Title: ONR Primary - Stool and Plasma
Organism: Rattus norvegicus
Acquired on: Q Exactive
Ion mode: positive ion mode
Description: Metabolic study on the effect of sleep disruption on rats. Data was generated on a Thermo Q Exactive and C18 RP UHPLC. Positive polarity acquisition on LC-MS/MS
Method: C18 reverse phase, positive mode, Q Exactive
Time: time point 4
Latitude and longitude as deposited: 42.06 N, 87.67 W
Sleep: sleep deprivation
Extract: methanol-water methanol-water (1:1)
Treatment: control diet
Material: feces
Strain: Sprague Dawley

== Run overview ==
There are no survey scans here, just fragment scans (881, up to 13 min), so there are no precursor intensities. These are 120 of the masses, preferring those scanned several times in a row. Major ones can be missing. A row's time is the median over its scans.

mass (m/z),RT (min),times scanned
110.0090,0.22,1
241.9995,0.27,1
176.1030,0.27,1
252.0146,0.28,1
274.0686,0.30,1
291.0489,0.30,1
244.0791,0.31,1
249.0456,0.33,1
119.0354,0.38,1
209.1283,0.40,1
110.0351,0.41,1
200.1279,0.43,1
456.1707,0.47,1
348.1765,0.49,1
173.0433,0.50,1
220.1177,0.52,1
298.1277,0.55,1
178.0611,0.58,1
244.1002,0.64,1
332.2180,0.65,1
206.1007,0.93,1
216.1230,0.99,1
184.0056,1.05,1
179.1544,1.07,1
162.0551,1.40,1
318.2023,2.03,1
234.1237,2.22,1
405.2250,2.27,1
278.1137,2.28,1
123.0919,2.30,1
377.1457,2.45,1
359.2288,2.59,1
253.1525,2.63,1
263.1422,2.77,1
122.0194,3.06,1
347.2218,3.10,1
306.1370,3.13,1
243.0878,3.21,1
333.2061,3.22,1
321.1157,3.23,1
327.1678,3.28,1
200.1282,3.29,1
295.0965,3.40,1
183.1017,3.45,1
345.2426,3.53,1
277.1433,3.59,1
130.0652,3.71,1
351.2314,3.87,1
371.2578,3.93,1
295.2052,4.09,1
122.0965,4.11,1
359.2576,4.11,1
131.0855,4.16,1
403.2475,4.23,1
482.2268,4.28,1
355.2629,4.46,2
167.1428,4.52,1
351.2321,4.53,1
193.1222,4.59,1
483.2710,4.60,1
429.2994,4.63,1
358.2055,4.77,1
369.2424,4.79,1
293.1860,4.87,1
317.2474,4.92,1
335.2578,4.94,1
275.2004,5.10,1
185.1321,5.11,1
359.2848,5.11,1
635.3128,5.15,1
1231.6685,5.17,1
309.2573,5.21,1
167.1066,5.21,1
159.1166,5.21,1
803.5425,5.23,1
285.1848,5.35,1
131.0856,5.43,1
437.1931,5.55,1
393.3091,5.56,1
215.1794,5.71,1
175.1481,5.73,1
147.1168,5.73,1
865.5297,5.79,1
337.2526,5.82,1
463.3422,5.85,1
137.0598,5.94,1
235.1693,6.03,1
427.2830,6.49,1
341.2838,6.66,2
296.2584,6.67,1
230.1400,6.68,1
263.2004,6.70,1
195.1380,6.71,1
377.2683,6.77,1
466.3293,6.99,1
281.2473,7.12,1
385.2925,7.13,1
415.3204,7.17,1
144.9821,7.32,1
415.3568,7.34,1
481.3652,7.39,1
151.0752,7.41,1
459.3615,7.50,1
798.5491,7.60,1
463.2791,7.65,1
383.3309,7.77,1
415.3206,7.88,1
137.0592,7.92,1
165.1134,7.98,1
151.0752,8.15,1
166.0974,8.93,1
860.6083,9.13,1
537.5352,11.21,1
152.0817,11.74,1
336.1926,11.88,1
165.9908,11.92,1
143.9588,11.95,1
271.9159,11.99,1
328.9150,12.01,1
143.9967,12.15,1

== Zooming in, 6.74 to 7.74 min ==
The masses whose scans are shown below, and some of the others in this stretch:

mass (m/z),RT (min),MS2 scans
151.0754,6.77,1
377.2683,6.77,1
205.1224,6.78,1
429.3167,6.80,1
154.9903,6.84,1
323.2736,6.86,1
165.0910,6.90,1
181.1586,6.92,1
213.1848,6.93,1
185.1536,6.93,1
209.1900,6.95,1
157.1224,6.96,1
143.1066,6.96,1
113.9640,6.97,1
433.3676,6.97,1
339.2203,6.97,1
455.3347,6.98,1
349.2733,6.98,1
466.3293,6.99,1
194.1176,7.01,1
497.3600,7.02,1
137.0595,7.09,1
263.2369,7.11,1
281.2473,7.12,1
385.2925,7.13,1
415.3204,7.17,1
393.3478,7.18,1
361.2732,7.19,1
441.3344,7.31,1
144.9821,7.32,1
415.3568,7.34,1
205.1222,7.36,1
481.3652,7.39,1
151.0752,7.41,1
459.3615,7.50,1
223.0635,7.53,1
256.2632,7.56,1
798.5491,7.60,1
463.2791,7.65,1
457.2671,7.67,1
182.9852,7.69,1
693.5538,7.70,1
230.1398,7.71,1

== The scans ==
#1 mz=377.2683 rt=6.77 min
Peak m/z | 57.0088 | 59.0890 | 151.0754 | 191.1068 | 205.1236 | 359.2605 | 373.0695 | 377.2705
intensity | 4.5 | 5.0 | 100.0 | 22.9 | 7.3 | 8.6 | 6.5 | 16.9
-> [M+H]+ of C23H36O4; best candidate, uncertain: 9'-Carboxy-gamma-chromanol, Cc1c(O)cc2c(c1C)OC(C)(CCCC(C)CCCC(C)C(=O)O)CC2. Class: Benzopyrans.
Peak assignments:
- 151.0754: C9H11O2+
- 191.1068: C12H15O2+ (loss of C11H22O2)
- 377.2705: C23H37O4+ (precursor)
Structure candidates for C23H36O4 [M+H]+, most likely first:
- 9'-Carboxy-gamma-chromanol, Cc1c(O)cc2c(c1C)OC(C)(CCCC(C)CCCC(C)C(=O)O)CC2 (0.69)
- something else (0.31)

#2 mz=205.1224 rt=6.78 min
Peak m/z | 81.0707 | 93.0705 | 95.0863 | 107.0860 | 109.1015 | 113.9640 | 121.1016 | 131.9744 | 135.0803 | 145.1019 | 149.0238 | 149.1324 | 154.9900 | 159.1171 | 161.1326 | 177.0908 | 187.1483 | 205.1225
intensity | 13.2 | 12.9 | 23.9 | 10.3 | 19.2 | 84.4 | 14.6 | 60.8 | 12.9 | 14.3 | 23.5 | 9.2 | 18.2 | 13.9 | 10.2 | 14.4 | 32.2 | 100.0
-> Best ion formula, uncertain: C13H17O2+. A better scan would help confirm this.

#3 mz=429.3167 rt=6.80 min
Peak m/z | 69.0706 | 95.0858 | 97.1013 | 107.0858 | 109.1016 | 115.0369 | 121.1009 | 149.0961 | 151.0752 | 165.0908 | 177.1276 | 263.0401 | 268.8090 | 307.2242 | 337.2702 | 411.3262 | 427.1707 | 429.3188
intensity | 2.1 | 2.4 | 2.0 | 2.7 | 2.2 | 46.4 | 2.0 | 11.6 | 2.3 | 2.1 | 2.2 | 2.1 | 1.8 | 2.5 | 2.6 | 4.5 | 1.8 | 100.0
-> Ion C22H46NaO6+, likely [M+Na]+ of C22H46O6; structure open.
Peak assignments:
- 69.0706: C5H9+
- 95.0858: C7H11+
- 97.1013: C7H13+
- 107.0858: C8H11+
- 109.1016: C8H13+
- 115.0369: C3H8NaO3+
- 121.1009: C9H13+
- 149.0961: C10H13O+
- 151.0752: C9H11O2+
- 165.0908: C10H13O2+
- 177.1276: C12H17O+
- 429.3188: C22H46NaO6+ (precursor)

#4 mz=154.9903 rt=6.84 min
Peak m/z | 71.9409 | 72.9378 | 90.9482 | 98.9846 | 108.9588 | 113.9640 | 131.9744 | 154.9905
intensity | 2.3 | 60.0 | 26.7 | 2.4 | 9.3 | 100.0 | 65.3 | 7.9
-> Reads as inorganic or metal-containing ion.

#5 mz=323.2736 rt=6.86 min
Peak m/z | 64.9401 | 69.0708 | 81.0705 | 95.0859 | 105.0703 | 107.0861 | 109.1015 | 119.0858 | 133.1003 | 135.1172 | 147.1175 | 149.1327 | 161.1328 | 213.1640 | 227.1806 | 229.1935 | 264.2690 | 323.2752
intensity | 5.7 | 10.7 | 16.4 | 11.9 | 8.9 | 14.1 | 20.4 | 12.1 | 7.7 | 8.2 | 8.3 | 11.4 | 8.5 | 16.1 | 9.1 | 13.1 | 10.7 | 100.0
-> Best ion formula, uncertain: C24H35+.
Peak assignments:
- 69.0708: C5H9+
- 81.0705: C6H9+
- 95.0859: C7H11+
- 105.0703: C8H9+
- 107.0861: C8H11+
- 109.1015: C8H13+
- 119.0858: C9H11+
- 135.1172: C10H15+ (loss of C14H20)
- 147.1175: C11H15+ (loss of C13H20)
- 149.1327: C11H17+ (loss of C13H18)
- 161.1328: C12H17+ (loss of C12H18)
- 213.1640: C16H21+ (loss of C8H14)
- 227.1806: C17H23+ (loss of C7H12)
- 323.2752: C24H35+ (precursor)

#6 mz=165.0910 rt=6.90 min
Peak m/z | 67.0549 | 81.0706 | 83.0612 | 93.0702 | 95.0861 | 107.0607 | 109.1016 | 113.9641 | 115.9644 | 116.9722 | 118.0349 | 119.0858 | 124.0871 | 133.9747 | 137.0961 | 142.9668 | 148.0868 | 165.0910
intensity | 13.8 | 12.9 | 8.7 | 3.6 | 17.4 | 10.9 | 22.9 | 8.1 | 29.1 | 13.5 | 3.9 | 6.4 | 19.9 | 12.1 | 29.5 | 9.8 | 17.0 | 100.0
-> Losses from the precursor: CO to 137.0961, CH2O2 to 119.0858. Small ions: 148.0868 C8H10N3+, 137.0961 C9H13O+, 124.0871 C6H10N3+, 119.0858 C9H11+, 109.1016 C8H13+, 107.0607 C6H7N2+, 95.0861 C7H11+, 93.0702 C7H9+. No formula scored well. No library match.

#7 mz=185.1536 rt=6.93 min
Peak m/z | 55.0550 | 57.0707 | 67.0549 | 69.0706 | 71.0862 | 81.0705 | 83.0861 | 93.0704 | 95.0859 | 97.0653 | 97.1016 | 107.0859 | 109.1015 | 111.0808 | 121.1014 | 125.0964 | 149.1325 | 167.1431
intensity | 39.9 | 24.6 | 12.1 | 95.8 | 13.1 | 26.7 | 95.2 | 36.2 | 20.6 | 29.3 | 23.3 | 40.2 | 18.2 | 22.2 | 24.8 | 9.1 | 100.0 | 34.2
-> [M+H]+ of C11H20O2; probably delta-Undecalactone, CCCCCCC1CCCC(=O)O1 or a near isomer.
Peak assignments:
- 55.0550: C4H7+ (loss of C7H14O2)
- 57.0707: C4H9+ (loss of C7H12O2)
- 67.0549: C5H7+ (loss of C6H14O2)
- 69.0706: C5H9+ (loss of C6H12O2)
- 71.0862: C5H11+ (loss of C6H10O2)
- 81.0705: C6H9+ (loss of C5H12O2)
- 83.0861: C6H11+ (loss of C5H10O2)
- 93.0704: C7H9+
- 95.0859: C7H11+ (loss of C4H10O2)
- 97.0653: C6H9O+ (loss of C5H12O)
- 97.1016: C7H13+ (loss of C4H8O2)
- 107.0859: C8H11+
- 109.1015: C8H13+ (loss of C3H8O2)
- 111.0808: C7H11O+ (loss of C4H10O)
- 121.1014: C9H13+
- 125.0964: C8H13O+ (loss of C3H8O)
- 149.1325: C11H17+ (loss of 2 H2O)
- 167.1431: C11H19O+ (loss of H2O)
Structure candidates, most likely first:
- delta-Undecalactone, CCCCCCC1CCCC(=O)O1 as [M+H]+ (0.31)
- 11-hydroxyundecanoic acid, O=C(O)CCCCCCCCCCO as [M+H-H2O]+ (0.06)
- CCCCCCC1(C)CCC(=O)O1 as [M+H]+ (0.04)
- something else (0.59)

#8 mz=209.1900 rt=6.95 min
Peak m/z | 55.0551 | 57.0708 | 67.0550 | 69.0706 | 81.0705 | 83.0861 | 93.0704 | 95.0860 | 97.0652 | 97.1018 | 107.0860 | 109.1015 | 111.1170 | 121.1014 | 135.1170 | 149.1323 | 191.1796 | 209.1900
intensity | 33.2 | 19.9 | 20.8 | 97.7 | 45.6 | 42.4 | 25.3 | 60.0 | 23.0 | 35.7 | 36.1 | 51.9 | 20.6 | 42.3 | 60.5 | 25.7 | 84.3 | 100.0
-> Ion C14H25O+, likely [M+H-H2O]+ of C14H26O2; structure open. Class: Fatty Acyls.
Peak assignments:
- 55.0551: C4H7+ (loss of C10H18O)
- 57.0708: C4H9+ (loss of C10H16O)
- 67.0550: C5H7+ (loss of C9H18O)
- 69.0706: C5H9+ (loss of C9H16O)
- 81.0705: C6H9+ (loss of C8H16O)
- 83.0861: C6H11+ (loss of C8H14O)
- 93.0704: C7H9+ (loss of C7H16O)
- 95.0860: C7H11+ (loss of C7H14O)
- 97.0652: C6H9O+ (loss of C8H16)
- 97.1018: C7H13+ (loss of C7H12O)
- 107.0860: C8H11+ (loss of C6H14O)
- 109.1015: C8H13+ (loss of C6H12O)
- 111.1170: C8H15+ (loss of C6H10O)
- 121.1014: C9H13+ (loss of C5H12O)
- 135.1170: C10H15+ (loss of C4H10O)
- 149.1323: C11H17+ (loss of C3H8O)
- 191.1796: C14H23+ (loss of H2O)
- 209.1900: C14H25O+ (precursor)

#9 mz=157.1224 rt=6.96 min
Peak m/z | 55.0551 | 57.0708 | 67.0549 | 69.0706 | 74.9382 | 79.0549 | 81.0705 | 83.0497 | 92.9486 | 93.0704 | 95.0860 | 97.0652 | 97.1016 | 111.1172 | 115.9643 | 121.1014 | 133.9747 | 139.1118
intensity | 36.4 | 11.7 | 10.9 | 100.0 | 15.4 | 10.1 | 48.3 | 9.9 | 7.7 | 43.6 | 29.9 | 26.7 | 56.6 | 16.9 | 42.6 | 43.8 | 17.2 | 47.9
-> Tentatively Delta-nonalactone, CCCCC1CCCC(=O)O1 or a related isomer (C9H16O2, [M+H]+). Class: Lactones.
Peak assignments:
- 55.0551: C4H7+ (loss of C5H10O2)
- 57.0708: C4H9+ (loss of C5H8O2)
- 67.0549: C5H7+ (loss of C4H10O2)
- 69.0706: C5H9+ (loss of C4H8O2)
- 79.0549: C6H7+
- 81.0705: C6H9+ (loss of C3H8O2)
- 83.0497: C5H7O+ (loss of C4H10O)
- 93.0704: C7H9+
- 95.0860: C7H11+ (loss of C2H6O2)
- 97.0652: C6H9O+ (loss of C3H8O)
- 97.1016: C7H13+ (loss of C2H4O2)
- 111.1172: C8H15+ (loss of CH2O2)
- 121.1014: C9H13+ (loss of 2 H2O)
- 139.1118: C9H15O+ (loss of H2O)
Structure candidates for C9H16O2 [M+H]+, most likely first:
- Delta-nonalactone, CCCCC1CCCC(=O)O1 (0.28)
- -Nonanolactone, CCCCCC1CCC(=O)O1 (0.14)
- 3-Methyl-4-octanolide, CCCCC1OC(=O)CC1C (0.05)
- 4-Hydroxynonenal, CCCCCC(O)C=CC=O (0.03)
- something else (0.50)

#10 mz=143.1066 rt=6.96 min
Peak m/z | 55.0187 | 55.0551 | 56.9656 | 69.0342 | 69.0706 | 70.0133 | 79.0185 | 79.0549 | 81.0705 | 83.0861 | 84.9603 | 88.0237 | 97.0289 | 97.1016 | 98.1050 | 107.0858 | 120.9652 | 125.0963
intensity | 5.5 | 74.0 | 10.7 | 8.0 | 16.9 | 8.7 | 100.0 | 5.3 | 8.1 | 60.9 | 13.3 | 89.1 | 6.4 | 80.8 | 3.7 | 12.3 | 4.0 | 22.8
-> Ion C8H15O2+, likely [M+H]+ of C8H14O2; structure open.
Peak assignments:
- 55.0187: C3H3O+ (loss of C5H12O)
- 55.0551: C4H7+ (loss of C4H8O2)
- 69.0342: C4H5O+ (loss of C4H10O)
- 69.0706: C5H9+ (loss of C3H6O2)
- 79.0549: C6H7+
- 81.0705: C6H9+ (loss of C2H6O2)
- 83.0861: C6H11+ (loss of C2H4O2)
- 97.1016: C7H13+ (loss of CH2O2)
- 107.0858: C8H11+ (loss of 2 H2O)
- 125.0963: C8H13O+ (loss of H2O)

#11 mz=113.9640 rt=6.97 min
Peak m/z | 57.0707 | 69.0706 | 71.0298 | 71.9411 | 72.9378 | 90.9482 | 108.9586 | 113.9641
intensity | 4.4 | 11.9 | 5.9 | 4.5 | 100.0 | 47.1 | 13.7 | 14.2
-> Likely iron adduct ion: FeC2H4NO+.

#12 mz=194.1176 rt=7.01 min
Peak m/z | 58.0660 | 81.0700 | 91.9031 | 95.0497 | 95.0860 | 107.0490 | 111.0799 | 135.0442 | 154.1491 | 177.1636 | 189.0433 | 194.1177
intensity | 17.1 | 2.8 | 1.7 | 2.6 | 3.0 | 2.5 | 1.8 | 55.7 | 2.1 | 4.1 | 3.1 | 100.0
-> [M]+ of C11H16NO2; best candidate, uncertain: (4-carboxyphenyl)methyl-trimethylazanium, C[N+](C)(C)Cc1ccc(C(=O)O)cc1.
Peak assignments:
- 58.0660: C3H8N+ (loss of C8H8O2)
- 81.0700: C6H9+ (loss of C5H7NO2)
- 95.0497: C6H7O+ (loss of C5H9NO)
- 95.0860: C7H11+ (loss of C4H5NO2)
- 107.0490: C7H7O+ (loss of C4H9NO)
- 135.0442: C8H7O2+ (loss of C3H9N)
- 194.1177: C11H16NO2+ (precursor)
Structure candidates for C11H16NO2 [M]+, most likely first:
- (4-carboxyphenyl)methyl-trimethylazanium, C[N+](C)(C)Cc1ccc(C(=O)O)cc1 (0.56)
- (3-carboxyphenyl)methyl-trimethylazanium, C[N+](C)(C)Cc1cccc(C(=O)O)c1 (0.06)
- something else (0.38)

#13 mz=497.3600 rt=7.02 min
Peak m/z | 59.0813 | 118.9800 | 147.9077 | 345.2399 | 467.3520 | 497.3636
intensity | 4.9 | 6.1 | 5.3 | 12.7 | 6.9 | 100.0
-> Best ion formula, uncertain: C30H50NaO4+. A better scan would help confirm this.

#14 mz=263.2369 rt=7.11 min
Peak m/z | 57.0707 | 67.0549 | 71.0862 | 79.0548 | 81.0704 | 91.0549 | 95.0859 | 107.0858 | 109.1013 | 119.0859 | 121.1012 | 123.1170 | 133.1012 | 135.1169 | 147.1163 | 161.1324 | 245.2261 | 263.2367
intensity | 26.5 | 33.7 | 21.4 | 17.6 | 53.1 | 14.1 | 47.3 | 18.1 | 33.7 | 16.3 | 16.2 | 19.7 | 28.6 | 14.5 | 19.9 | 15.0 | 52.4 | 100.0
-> Composition C18H31O+; not identified further. Class: Fatty Acyls.
Peak assignments:
- 57.0707: C4H9+
- 67.0549: C5H7+ (loss of C13H24O)
- 71.0862: C5H11+ (loss of C13H20O)
- 79.0548: C6H7+ (loss of C12H24O)
- 81.0704: C6H9+ (loss of C12H22O)
- 91.0549: C7H7+ (loss of C11H24O)
- 95.0859: C7H11+ (loss of C11H20O)
- 107.0858: C8H11+ (loss of C10H20O)
- 109.1013: C8H13+ (loss of C10H18O)
- 119.0859: C9H11+ (loss of C9H20O)
- 121.1012: C9H13+ (loss of C9H18O)
- 123.1170: C9H15+ (loss of C9H16O)
- 133.1012: C10H13+ (loss of C8H18O)
- 135.1169: C10H15+ (loss of C8H16O)
- 147.1163: C11H15+ (loss of C7H16O)
- 161.1324: C12H17+ (loss of C6H14O)
- 245.2261: C18H29+ (loss of H2O)
- 263.2367: C18H31O+ (precursor)

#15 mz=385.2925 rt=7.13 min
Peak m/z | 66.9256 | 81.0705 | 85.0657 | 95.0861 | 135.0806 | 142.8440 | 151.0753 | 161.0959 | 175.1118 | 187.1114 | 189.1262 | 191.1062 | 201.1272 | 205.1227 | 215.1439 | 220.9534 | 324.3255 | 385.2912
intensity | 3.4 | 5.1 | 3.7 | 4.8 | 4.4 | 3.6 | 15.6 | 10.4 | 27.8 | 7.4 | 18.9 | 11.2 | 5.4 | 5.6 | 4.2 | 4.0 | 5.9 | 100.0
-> Composition C20H42NaO5+; not identified further. This ion alone may not settle the call.

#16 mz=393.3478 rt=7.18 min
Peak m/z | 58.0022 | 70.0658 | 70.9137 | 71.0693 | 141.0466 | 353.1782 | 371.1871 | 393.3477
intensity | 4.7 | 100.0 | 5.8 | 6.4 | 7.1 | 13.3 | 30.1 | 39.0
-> Best ion formula, uncertain: C24H45N2O2+. A better scan would help confirm this.
Peak assignments:
- 70.0658: C4H8N+
- 393.3477: C24H45N2O2+ (precursor)

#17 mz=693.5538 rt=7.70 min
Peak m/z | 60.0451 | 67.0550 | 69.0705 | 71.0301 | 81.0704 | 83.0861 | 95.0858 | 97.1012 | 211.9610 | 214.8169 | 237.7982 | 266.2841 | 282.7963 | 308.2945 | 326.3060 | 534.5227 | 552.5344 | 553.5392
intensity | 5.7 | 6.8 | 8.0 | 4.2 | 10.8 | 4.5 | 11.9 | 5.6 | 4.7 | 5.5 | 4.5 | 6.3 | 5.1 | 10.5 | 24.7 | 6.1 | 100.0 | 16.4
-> Ion C37H78N2O7P+, likely [M+H]+ of C37H77N2O7P; structure open. Class: Organic phosphoric acids and derivatives.
Peak assignments:
- 60.0451: C2H6NO+
- 67.0550: C5H7+
- 69.0705: C5H9+
- 81.0704: C6H9+
- 83.0861: C6H11+
- 95.0858: C7H11+
- 97.1012: C7H13+
- 266.2841: C18H36N+
- 308.2945: C20H38NO+
- 326.3060: C20H40NO2+
- 552.5344: C35H70NO3+ (loss of C2H8NO4P)

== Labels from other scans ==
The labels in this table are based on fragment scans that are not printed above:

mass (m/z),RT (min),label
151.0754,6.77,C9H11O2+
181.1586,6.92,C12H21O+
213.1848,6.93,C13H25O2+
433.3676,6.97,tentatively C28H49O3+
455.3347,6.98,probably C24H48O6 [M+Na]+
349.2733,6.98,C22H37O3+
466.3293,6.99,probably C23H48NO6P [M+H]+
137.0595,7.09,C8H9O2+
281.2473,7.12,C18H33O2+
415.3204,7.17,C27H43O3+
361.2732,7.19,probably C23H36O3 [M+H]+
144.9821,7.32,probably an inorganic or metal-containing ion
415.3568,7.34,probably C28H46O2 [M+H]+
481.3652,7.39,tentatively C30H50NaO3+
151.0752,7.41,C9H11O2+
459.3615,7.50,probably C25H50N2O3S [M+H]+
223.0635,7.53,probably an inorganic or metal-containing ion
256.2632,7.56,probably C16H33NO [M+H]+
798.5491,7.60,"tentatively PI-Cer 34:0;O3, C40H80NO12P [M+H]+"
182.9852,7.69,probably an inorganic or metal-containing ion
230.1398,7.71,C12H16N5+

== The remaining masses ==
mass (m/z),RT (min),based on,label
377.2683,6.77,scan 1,"tentatively 9'-Carboxy-gamma-chromanol, C23H36O4 [M+H]+"
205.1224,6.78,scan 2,tentatively C13H17O2+
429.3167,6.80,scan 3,probably C22H46O6 [M+Na]+
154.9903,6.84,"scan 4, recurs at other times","probably an inorganic or metal-containing ion (perhaps background, or a peak's tail)"
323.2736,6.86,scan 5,tentatively C24H35+
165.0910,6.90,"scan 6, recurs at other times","unlabelled (perhaps background, or a peak's tail)"
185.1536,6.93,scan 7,"likely delta-Undecalactone or an isomer, C11H20O2 [M+H]+"
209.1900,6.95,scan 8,probably C14H26O2 [M+H-H2O]+
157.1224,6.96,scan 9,"tentatively Delta-nonalactone or an isomer, C9H16O2 [M+H]+"
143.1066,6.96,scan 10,probably C8H14O2 [M+H]+
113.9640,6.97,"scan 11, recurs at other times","probably an iron adduct ion (perhaps background, or a peak's tail)"
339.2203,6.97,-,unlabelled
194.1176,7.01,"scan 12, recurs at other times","tentatively (4-carboxyphenyl)methyl-trimethylazanium, C11H16NO2 [M]+, usually a lab contaminant (perhaps background, or a peak's tail)"
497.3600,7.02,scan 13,tentatively C30H50NaO4+
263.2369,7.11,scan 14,C18H31O+
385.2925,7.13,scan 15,probably C20H42NaO5+
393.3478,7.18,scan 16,tentatively C24H45N2O2+
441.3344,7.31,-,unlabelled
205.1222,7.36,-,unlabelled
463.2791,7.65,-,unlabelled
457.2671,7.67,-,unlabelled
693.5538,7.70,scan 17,probably C37H77N2O7P [M+H]+